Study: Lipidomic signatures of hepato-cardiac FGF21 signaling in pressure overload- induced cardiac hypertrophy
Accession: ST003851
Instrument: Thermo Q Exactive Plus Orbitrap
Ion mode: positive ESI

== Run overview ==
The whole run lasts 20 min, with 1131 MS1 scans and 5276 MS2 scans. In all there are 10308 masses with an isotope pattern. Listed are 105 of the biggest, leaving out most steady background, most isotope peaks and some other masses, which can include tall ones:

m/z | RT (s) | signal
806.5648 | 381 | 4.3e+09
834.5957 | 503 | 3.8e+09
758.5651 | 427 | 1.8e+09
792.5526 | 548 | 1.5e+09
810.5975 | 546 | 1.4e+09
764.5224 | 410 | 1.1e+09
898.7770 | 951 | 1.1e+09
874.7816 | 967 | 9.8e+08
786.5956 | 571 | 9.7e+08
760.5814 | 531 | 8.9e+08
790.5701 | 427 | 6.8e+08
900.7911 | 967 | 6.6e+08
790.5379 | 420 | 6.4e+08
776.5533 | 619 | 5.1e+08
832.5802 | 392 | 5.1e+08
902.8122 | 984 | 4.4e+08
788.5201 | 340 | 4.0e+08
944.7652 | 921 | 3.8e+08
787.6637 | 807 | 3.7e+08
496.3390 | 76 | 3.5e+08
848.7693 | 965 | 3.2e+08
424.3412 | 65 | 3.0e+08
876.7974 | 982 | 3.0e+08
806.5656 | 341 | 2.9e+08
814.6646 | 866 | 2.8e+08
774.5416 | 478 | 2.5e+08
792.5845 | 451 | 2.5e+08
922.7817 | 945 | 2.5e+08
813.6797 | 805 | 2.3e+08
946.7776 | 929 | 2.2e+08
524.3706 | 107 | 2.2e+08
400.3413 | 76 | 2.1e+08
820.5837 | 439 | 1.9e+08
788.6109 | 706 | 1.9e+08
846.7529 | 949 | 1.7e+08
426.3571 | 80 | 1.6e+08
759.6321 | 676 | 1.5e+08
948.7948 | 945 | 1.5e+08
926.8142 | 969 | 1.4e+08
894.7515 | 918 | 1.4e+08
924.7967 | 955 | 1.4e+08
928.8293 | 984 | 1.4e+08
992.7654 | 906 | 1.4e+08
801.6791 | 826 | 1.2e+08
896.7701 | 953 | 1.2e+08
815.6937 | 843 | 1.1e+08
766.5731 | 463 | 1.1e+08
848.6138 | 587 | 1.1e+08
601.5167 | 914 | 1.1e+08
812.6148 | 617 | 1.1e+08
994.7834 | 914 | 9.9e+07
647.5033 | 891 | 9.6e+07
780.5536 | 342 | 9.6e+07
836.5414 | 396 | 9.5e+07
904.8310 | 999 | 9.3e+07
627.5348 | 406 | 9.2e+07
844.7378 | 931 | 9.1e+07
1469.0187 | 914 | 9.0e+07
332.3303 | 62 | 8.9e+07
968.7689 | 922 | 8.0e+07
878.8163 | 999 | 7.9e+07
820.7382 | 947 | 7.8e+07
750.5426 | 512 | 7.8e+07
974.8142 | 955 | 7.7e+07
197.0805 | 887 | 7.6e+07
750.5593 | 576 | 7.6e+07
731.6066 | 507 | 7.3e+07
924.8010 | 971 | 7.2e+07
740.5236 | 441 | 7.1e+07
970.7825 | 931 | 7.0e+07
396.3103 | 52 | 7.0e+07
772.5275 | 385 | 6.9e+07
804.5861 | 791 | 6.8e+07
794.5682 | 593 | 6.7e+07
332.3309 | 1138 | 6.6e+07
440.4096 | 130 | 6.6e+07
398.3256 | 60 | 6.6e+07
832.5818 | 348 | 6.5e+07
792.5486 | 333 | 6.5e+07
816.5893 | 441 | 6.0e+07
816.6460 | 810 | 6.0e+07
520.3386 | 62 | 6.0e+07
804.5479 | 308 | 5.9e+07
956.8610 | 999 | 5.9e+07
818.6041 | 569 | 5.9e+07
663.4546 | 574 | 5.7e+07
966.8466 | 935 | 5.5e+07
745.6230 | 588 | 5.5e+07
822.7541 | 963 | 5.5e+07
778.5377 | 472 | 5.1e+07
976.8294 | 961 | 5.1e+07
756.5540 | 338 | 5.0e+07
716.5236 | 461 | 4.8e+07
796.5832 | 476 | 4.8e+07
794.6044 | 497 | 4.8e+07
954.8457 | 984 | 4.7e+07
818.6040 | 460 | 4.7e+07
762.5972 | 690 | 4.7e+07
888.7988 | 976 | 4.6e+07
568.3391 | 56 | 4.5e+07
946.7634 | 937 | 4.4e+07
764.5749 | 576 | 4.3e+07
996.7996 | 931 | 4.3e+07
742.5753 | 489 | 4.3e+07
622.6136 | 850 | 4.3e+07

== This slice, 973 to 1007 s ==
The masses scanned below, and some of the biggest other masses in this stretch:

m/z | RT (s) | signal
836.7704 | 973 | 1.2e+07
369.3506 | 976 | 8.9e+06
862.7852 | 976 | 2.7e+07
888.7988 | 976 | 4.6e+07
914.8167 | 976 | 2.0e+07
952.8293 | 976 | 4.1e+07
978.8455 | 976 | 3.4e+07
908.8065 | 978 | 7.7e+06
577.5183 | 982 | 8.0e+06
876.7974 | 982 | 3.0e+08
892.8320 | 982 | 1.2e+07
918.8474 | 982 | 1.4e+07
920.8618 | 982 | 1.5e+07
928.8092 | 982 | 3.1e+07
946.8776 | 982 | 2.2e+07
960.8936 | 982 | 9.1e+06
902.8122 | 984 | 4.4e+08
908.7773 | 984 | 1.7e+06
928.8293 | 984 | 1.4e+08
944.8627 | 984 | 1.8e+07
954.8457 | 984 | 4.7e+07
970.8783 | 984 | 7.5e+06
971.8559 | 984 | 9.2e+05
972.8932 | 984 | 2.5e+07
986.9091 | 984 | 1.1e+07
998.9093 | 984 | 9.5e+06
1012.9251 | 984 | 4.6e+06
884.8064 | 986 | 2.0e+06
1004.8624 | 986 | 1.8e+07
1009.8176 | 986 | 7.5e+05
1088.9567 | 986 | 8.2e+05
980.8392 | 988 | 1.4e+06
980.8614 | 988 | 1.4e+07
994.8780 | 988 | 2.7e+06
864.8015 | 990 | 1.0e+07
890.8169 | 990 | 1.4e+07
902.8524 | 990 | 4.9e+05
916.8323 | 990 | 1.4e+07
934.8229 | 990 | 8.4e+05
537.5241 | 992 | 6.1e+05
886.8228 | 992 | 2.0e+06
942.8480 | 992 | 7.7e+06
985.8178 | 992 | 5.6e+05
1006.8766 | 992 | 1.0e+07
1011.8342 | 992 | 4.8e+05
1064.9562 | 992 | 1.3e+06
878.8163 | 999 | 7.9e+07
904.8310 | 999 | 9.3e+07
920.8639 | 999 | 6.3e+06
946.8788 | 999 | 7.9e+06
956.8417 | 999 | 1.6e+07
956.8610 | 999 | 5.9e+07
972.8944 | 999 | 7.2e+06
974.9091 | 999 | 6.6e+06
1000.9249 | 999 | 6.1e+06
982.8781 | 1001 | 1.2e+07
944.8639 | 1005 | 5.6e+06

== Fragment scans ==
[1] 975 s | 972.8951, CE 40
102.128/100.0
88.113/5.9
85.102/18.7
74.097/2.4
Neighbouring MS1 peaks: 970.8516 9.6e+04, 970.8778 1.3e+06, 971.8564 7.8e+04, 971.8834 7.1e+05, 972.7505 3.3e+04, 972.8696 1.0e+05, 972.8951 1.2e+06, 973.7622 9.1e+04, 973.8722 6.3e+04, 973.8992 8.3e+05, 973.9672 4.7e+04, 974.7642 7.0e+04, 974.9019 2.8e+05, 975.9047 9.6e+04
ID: Ion formula probably C62H118NO6+. Class: Glycerolipids.
Fragment ions:
  85.102 C6H13+

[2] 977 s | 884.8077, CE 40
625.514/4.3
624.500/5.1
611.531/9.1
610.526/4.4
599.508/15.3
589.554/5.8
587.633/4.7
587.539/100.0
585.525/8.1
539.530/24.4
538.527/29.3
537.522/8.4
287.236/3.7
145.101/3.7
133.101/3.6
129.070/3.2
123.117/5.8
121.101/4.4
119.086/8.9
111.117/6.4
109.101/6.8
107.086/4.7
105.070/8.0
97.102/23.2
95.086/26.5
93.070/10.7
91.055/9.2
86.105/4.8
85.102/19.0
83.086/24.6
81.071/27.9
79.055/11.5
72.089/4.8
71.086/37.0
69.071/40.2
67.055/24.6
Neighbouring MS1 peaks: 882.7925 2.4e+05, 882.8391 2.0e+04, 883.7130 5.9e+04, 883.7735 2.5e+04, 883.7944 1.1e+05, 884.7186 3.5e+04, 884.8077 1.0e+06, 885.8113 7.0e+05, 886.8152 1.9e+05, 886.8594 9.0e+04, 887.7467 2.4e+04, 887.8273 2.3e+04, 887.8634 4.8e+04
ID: Low-mass fragments fit 123.117 C9H15+, 119.086 C9H11+, 111.117 C8H15+, 109.101 C8H13+, 105.070 C8H9+, 97.102 C7H13+, 95.086 C7H11+, 93.070 C7H9+, 91.055 C7H7+, 85.102 C6H13+, 83.086 C6H11+, 81.071 C6H9+, 79.055 C6H7+, 71.086 C5H11+, 69.071 C5H9+, 67.055 C5H7+. No confident formula. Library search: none.

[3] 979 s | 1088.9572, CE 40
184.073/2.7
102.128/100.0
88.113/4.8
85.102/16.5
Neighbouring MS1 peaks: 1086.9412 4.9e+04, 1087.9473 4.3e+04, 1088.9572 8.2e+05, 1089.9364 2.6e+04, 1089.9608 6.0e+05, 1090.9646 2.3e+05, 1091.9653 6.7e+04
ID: Low-mass fragments fit 102.128 C6H16N+, 85.102 C6H13+. No confident formula. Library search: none.

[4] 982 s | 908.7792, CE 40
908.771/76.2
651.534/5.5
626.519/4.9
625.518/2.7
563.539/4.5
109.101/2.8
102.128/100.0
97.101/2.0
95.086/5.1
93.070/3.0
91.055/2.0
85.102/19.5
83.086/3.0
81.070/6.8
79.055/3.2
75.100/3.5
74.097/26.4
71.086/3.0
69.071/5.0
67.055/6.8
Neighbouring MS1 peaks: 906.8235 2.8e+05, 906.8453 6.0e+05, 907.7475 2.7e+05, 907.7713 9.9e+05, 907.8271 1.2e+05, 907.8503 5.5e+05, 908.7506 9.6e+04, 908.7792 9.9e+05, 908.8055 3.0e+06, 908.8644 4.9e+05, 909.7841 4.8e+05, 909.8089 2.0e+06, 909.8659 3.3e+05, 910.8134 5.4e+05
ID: Ion formula C57H104NaO6+; adduct and structure open. What was isolated is the M+1 isotope of that ion. The spectrum may be mixed.

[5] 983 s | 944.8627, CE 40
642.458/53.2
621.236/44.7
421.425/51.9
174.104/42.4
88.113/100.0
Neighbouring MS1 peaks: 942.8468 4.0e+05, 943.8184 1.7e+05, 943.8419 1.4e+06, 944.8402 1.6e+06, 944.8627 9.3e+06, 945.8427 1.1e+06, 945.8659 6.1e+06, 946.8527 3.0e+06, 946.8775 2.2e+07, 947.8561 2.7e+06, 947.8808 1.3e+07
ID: Ion formula probably C60H114NO6+.

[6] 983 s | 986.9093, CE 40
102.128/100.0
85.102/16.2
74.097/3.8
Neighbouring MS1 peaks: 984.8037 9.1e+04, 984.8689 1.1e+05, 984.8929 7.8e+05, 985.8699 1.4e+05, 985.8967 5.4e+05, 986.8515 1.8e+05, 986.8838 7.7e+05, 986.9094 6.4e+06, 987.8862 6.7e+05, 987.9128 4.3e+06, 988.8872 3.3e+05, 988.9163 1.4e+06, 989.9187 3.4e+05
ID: Ion formula probably C63H120NO6+. Class: Glycerolipids.
Fragment ions:
  85.102 C6H13+

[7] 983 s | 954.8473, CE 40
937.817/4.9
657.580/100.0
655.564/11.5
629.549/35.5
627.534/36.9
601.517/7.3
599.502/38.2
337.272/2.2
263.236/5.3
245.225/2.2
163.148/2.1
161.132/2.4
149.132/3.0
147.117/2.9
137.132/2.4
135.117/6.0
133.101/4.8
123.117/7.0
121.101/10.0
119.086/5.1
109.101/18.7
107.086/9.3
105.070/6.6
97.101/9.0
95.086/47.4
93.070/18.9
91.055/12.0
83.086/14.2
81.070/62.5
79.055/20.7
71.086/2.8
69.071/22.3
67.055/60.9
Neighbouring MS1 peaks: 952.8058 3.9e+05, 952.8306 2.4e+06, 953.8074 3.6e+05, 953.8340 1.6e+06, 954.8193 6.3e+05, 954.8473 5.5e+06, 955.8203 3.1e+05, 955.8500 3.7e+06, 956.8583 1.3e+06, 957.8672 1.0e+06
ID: Ion formula probably C59H113NNaO6+. Another ion of the same compound would help confirm this.
Fragment ions:
  67.055 C5H7+
  69.071 C5H9+
  79.055 C6H7+
  81.070 C6H9+
  83.086 C6H11+
  91.055 C7H7+
  93.070 C7H9+
  95.086 C7H11+
  97.101 C7H13+
  105.070 C8H9+
  107.086 C8H11+
  109.101 C8H13+
  119.086 C9H11+
  121.101 C9H13+
  123.117 C9H15+
  133.101 C10H13+
  135.117 C10H15+
  263.236 C16H32NaO+
  599.502 C37H68NaO4+
  601.517 C37H70NaO4+
  627.534 C39H72NaO4+
  655.564 C41H76NaO4+
  937.817 C59H110NaO6+

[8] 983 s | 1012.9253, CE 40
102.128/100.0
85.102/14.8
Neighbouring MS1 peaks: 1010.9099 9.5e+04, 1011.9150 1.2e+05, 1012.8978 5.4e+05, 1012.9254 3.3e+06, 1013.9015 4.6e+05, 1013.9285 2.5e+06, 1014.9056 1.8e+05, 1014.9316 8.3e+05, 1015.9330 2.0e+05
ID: Ion formula probably C65H122NO6+.
Fragment ions:
  85.102 C6H13+

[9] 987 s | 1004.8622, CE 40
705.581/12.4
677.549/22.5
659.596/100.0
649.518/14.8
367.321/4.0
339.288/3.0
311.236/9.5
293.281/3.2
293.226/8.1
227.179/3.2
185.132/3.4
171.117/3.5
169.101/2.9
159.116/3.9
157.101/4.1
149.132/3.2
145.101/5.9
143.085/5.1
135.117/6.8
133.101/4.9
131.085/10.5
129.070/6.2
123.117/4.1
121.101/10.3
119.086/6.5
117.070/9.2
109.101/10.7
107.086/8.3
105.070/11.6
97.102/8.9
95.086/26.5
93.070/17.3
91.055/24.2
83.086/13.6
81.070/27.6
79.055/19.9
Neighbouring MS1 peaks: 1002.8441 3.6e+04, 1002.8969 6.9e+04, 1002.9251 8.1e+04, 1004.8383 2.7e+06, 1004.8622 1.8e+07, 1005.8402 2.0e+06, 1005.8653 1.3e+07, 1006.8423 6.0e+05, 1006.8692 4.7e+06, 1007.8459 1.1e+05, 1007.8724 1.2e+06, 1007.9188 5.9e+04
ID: Lipid: TG 62:8 (C65H110O6, [M+NH4]+). Only the total of carbons and double bonds is known.
Fragment ions:
  79.055 C6H7+
  81.070 C6H9+
  83.086 C6H11+
  91.055 C7H7+
  93.070 C7H9+
  95.086 C7H11+
  97.102 C7H13+
  105.070 C8H9+
  107.086 C8H11+
  109.101 C8H13+
  117.070 C9H9+
  119.086 C9H11+
  121.101 C9H13+
  123.117 C9H15+
  129.070 C10H9+
  131.085 C10H11+
  133.101 C10H13+
  135.117 C10H15+
  143.085 C11H11+
  145.101 C11H13+
  157.101 C12H13+
  293.226 C22H29+
  649.518 C43H69O4+
  659.596 C43H79O4+
  677.549 C45H73O4+
  705.581 C47H77O4+

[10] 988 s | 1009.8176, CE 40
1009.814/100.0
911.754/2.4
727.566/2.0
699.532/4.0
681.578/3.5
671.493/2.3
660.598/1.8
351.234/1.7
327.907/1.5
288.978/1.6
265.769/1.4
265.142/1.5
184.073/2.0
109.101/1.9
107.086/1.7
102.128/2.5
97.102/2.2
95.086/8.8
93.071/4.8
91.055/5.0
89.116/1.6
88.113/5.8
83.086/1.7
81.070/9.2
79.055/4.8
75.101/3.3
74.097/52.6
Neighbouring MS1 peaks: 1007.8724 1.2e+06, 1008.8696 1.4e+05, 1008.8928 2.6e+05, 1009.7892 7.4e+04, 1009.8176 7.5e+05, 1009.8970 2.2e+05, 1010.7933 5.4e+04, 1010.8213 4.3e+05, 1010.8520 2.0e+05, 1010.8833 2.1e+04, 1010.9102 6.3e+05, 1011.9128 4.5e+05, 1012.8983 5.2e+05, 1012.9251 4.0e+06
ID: Elutes with scan 9, and together they fit one molecule, C65H110O6, as [M+NH4]+ there and [M+Na]+ here. Without that clue: Low-mass fragments fit 95.086 C7H11+, 93.071 C7H9+, 91.055 C7H7+, 88.113 C5H14N+, 81.070 C6H9+, 79.055 C6H7+, 74.097 C4H12N+. No confident formula. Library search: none.

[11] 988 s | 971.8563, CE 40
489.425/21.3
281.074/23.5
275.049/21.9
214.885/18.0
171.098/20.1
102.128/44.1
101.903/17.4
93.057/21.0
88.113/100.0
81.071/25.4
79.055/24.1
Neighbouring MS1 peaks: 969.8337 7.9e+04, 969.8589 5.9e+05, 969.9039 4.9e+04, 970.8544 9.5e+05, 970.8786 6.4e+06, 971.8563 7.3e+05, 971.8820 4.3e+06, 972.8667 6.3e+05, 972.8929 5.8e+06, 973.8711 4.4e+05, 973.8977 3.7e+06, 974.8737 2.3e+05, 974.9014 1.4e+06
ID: Low-mass fragments fit 102.128 C6H16N+, 88.113 C5H14N+, 81.071 C6H9+, 79.055 C6H7+. No confident formula. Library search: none. The spectrum may be mixed.

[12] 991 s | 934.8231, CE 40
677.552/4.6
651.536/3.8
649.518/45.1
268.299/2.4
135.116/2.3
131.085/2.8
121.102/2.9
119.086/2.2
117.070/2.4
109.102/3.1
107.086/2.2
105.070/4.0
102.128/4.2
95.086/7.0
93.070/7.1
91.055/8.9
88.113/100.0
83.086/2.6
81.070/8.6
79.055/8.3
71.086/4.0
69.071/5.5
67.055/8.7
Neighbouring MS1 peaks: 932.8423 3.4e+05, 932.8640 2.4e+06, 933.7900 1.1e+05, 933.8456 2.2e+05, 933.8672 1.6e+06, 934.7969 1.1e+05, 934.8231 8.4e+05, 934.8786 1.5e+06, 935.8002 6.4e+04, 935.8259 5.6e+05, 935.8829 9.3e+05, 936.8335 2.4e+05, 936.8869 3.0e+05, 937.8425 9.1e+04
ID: Ion formula probably C61H108NO5+. The spectrum may be mixed.
Fragment ions:
  67.055 C5H7+
  69.071 C5H9+
  71.086 C5H11+
  79.055 C6H7+
  81.070 C6H9+
  91.055 C7H7+
  93.070 C7H9+
  95.086 C7H11+
  649.518 C43H69O4+
  677.552 C45H73O4+

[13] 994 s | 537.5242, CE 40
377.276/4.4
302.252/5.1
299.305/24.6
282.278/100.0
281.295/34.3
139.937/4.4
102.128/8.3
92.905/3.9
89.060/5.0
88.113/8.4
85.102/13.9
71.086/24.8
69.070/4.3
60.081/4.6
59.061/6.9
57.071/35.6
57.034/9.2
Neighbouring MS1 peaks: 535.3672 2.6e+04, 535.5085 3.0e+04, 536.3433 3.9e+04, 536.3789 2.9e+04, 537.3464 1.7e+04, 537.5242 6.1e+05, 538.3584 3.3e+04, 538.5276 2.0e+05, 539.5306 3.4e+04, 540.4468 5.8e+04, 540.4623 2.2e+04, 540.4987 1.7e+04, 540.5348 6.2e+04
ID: Low-mass fragments fit 102.128 C6H16N+, 89.060 C4H9O2+, 88.113 C5H14N+, 85.102 C6H13+, 71.086 C5H11+, 59.061 C2H7N2+, 57.071 C4H9+, 57.034 C3H5O+. No confident formula. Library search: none.

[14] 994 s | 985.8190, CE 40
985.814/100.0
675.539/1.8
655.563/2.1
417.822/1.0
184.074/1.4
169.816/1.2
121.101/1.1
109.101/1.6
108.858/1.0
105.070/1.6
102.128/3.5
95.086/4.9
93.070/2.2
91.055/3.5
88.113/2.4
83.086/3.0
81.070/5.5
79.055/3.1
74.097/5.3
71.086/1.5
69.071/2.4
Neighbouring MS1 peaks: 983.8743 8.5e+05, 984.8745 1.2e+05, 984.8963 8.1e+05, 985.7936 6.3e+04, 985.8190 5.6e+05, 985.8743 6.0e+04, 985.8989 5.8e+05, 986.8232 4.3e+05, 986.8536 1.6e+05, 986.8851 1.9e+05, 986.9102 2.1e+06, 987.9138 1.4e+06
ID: Low-mass fragments fit 121.101 C9H13+, 109.101 C8H13+, 105.070 C8H9+, 102.128 C6H16N+, 95.086 C7H11+, 93.070 C7H9+, 91.055 C7H7+, 88.113 C5H14N+, 83.086 C6H11+, 81.070 C6H9+, 79.055 C6H7+, 74.097 C4H12N+, 71.086 C5H11+, 69.071 C5H9+. Often a marker: 91.055 (benzyl or tropylium); isomers are possible. No confident formula. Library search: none. The spectrum may be mixed.

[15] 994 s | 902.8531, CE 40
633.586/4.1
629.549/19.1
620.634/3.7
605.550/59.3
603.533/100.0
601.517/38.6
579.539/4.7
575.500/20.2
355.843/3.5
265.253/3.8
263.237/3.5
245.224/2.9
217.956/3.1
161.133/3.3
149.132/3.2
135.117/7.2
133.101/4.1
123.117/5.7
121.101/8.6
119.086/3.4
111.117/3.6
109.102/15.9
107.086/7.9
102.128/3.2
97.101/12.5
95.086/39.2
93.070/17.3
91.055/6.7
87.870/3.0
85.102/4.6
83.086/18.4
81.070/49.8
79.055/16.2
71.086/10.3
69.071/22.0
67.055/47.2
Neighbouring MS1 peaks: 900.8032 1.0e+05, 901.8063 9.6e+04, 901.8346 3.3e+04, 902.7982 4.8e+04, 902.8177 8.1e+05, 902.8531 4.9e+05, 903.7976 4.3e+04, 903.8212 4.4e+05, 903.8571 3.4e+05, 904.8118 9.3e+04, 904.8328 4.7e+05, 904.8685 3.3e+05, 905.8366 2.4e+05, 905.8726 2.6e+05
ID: Ion formula probably C58H112NO5+. The spectrum may be mixed.
Fragment ions:
  67.055 C5H7+
  69.071 C5H9+
  71.086 C5H11+
  79.055 C6H7+
  81.070 C6H9+
  83.086 C6H11+
  85.102 C6H13+
  91.055 C7H7+
  93.070 C7H9+
  95.086 C7H11+
  97.101 C7H13+
  107.086 C8H11+
  109.102 C8H13+
  121.101 C9H13+
  123.117 C9H15+
  133.101 C10H13+
  135.117 C10H15+
  579.539 C37H71O4+
  603.533 C39H71O4+
  605.550 C39H73O4+
  633.586 C41H77O4+

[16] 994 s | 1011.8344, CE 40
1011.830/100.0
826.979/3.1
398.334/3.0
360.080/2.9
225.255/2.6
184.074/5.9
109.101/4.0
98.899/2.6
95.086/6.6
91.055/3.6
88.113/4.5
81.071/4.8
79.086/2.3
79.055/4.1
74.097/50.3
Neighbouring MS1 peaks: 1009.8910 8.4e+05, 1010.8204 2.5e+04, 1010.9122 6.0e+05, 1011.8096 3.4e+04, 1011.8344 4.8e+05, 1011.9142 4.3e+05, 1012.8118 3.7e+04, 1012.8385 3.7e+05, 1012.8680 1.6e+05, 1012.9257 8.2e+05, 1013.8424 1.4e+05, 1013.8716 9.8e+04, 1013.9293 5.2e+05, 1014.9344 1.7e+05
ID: Low-mass fragments fit 109.101 C8H13+, 95.086 C7H11+, 91.055 C7H7+, 88.113 C5H14N+, 81.071 C6H9+, 79.055 C6H7+, 74.097 C4H12N+. No confident formula. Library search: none.

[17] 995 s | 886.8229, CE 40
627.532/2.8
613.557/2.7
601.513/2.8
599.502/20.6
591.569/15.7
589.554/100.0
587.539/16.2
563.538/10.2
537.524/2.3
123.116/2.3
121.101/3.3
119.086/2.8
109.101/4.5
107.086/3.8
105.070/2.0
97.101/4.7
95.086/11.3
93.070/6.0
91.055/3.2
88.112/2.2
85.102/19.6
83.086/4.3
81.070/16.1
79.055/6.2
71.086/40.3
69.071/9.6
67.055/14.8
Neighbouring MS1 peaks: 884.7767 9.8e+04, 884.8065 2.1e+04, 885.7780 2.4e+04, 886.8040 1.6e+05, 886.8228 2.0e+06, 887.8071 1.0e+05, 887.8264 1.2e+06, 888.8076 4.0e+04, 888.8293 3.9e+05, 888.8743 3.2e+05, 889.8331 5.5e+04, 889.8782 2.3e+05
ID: Ion formula probably C57H108NO5+.
Fragment ions:
  67.055 C5H7+
  69.071 C5H9+
  71.086 C5H11+
  79.055 C6H7+
  81.070 C6H9+
  83.086 C6H11+
  85.102 C6H13+
  93.070 C7H9+
  95.086 C7H11+
  97.101 C7H13+
  109.101 C8H13+
  563.538 C37H71O3+
  587.539 C39H71O3+
  589.554 C39H73O3+

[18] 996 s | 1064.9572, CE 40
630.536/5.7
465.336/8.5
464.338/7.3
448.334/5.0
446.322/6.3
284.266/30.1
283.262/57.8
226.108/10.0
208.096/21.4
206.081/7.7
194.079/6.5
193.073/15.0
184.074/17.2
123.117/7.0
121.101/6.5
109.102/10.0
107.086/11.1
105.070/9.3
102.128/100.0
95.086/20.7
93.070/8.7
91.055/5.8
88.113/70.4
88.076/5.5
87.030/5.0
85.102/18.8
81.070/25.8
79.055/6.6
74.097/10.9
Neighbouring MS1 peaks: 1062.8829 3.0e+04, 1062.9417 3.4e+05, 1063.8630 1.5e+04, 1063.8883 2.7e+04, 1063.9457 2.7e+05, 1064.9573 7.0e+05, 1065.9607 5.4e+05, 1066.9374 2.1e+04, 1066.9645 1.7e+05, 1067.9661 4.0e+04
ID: Ion formula probably C69H126NO6+. Class: Glycerolipids.
Fragment ions:
  79.055 C6H7+
  81.070 C6H9+
  85.102 C6H13+
  91.055 C7H7+
  93.070 C7H9+
  95.086 C7H11+
  105.070 C8H9+
  107.086 C8H11+
  109.102 C8H13+
  121.101 C9H13+
  123.117 C9H15+
  193.073 C10H11NO3+•
  206.081 C11H12NO3+
  208.096 C11H14NO3+
  226.108 C11H16NO4+
  464.338 C27H46NO5+
  465.336 C31H45O3+

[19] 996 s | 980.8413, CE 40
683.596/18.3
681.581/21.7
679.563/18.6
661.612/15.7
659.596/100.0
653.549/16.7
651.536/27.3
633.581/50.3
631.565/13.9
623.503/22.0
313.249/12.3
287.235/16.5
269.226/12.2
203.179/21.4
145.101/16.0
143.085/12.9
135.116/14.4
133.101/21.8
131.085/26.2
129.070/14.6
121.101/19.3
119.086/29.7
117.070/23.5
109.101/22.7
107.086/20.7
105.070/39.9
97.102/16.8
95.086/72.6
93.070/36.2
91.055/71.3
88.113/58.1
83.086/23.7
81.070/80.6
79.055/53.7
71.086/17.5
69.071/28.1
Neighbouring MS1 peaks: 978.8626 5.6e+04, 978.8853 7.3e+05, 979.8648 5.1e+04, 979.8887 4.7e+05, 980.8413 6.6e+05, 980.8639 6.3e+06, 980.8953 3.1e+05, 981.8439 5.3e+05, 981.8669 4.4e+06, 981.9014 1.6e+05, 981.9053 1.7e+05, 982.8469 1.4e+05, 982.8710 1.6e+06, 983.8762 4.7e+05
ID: Low-mass fragments fit 145.101 C11H13+, 143.085 C11H11+, 135.116 C10H15+, 133.101 C10H13+, 131.085 C10H11+, 129.070 C10H9+, 121.101 C9H13+, 119.086 C9H11+, 117.070 C9H9+, 109.101 C8H13+, 107.086 C8H11+, 105.070 C8H9+, 97.102 C7H13+, 95.086 C7H11+, 93.070 C7H9+, 91.055 C7H7+, 88.113 C5H14N+, 83.086 C6H11+, 81.070 C6H9+, 79.055 C6H7+, 71.086 C5H11+, 69.071 C5H9+. Often a marker: 91.055 (benzyl or tropylium); isomers are possible. No confident formula. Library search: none. The spectrum may be mixed.

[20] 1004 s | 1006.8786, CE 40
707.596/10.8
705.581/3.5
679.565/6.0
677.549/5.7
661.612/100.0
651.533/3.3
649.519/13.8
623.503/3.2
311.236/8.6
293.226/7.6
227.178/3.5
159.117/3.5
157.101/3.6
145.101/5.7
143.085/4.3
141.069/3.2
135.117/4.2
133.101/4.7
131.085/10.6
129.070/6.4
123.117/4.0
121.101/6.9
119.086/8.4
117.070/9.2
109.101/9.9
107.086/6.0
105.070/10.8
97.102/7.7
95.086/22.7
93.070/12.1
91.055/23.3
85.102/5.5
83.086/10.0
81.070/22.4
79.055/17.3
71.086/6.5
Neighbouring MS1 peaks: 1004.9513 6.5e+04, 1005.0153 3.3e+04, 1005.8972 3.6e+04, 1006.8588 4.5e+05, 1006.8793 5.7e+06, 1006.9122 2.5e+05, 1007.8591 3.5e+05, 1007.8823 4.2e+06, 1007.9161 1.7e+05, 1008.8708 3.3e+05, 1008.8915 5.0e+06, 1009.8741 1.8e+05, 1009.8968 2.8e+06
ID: Lipid: TG 62:7 (C65H112O6, [M+NH4]+). Only the total of carbons and double bonds is known.
Fragment ions:
  71.086 C5H11+
  79.055 C6H7+
  81.070 C6H9+
  83.086 C6H11+
  85.102 C6H13+
  91.055 C7H7+
  93.070 C7H9+
  95.086 C7H11+
  97.102 C7H13+
  105.070 C8H9+
  107.086 C8H11+
  109.101 C8H13+
  117.070 C9H9+
  119.086 C9H11+
  121.101 C9H13+
  129.070 C10H9+
  131.085 C10H11+
  133.101 C10H13+
  135.117 C10H15+
  143.085 C11H11+
  145.101 C11H13+
  311.236 C22H31O+
  649.519 C43H69O4+
  661.612 C43H81O4+
  677.549 C45H73O4+
  679.565 C45H75O4+
  707.596 C47H79O4+

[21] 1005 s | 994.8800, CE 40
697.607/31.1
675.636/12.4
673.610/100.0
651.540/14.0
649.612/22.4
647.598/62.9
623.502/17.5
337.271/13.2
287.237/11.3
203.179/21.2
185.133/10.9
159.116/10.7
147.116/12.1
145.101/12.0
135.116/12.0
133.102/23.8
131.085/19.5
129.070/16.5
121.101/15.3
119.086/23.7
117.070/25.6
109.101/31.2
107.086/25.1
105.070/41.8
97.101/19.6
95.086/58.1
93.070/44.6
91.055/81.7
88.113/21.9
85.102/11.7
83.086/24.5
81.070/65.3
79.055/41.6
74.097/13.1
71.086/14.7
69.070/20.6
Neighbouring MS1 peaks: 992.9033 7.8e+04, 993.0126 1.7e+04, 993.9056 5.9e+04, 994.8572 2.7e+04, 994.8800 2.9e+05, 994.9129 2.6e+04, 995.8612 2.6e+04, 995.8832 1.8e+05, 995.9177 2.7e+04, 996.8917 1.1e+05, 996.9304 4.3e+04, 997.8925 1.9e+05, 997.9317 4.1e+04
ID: Ion formula C64H116NO6+; adduct and structure open. Class: Glycerolipids.
Fragment ions:
  69.070 C5H9+
  71.086 C5H11+
  79.055 C6H7+
  81.070 C6H9+
  83.086 C6H11+
  85.102 C6H13+
  91.055 C7H7+
  93.070 C7H9+
  95.086 C7H11+
  97.101 C7H13+
  105.070 C8H9+
  107.086 C8H11+
  109.101 C8H13+
  117.070 C9H9+
  119.086 C9H11+
  121.101 C9H13+
  129.070 C10H9+
  131.085 C10H11+
  133.102 C10H13+
  135.116 C10H15+
  145.101 C11H13+
  159.116 C12H15+
  185.133 C14H17+
  203.179 C15H23+
  287.237 C20H31O+
  623.502 C41H67O4+
  647.598 C42H79O4+
  649.612 C42H81O4+
  651.540 C43H71O4+
  675.636 C47H81NO+•

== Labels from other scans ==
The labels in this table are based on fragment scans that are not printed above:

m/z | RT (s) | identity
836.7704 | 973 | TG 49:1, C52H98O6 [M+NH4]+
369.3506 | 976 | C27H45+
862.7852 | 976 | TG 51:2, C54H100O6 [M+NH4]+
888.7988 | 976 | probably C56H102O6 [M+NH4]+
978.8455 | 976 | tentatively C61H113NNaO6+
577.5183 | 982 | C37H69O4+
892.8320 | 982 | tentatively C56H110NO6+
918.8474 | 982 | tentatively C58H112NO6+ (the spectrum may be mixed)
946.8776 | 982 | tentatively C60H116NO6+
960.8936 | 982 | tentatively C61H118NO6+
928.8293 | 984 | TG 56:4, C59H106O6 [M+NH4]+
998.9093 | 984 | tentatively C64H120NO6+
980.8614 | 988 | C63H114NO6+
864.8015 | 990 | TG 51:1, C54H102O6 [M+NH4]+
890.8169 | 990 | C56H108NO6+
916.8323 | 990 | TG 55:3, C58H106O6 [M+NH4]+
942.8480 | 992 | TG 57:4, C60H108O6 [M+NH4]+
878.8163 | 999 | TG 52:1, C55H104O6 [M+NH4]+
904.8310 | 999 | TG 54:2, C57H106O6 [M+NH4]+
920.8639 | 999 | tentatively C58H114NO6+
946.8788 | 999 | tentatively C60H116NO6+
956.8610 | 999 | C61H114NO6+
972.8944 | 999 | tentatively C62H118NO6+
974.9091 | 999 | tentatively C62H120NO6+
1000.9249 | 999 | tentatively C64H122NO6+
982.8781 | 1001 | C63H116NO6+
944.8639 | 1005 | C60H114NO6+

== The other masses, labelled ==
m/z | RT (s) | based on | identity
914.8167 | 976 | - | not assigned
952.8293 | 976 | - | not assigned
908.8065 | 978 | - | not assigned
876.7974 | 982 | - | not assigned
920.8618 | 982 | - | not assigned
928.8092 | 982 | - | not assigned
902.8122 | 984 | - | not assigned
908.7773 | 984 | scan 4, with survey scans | probably an isotope peak of 907.7712
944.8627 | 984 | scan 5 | tentatively C60H114NO6+
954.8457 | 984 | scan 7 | tentatively C59H113NNaO6+
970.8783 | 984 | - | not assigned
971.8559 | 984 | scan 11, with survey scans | probably an isotope peak of 970.8539
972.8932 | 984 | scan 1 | tentatively C62H118NO6+
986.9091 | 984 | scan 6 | tentatively C63H120NO6+
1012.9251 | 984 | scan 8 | tentatively C65H122NO6+
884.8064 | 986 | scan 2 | not assigned
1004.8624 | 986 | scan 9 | TG 62:8, C65H110O6 [M+NH4]+
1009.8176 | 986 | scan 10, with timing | probably [M+Na]+ of the molecule that gives 1004.8624 (TG 62:8)
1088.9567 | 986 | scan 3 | not assigned
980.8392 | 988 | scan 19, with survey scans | probably an isotope peak of 978.8470
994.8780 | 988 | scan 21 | C64H116NO6+
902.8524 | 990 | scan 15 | tentatively C58H112NO5+ (the spectrum may be mixed)
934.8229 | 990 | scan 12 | tentatively C61H108NO5+ (the spectrum may be mixed)
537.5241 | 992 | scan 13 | not assigned
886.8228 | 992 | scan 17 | tentatively C57H108NO5+
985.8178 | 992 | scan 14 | not assigned
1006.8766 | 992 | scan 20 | TG 62:7, C65H112O6 [M+NH4]+
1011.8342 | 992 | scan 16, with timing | probably [M+Na]+ of the molecule that gives 1006.8766 (TG 62:7)
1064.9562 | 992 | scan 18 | tentatively C69H126NO6+
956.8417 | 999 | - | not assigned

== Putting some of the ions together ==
- At 986 s, 2 masses probably come from one molecule, TG 62:8 (C65H110O6): 1004.8624 [M+NH4]+ and 1009.8176 [M+Na]+.
- At 992 s, 2 masses probably come from one molecule, TG 62:7 (C65H112O6): 1006.8766 [M+NH4]+ and 1011.8342 [M+Na]+.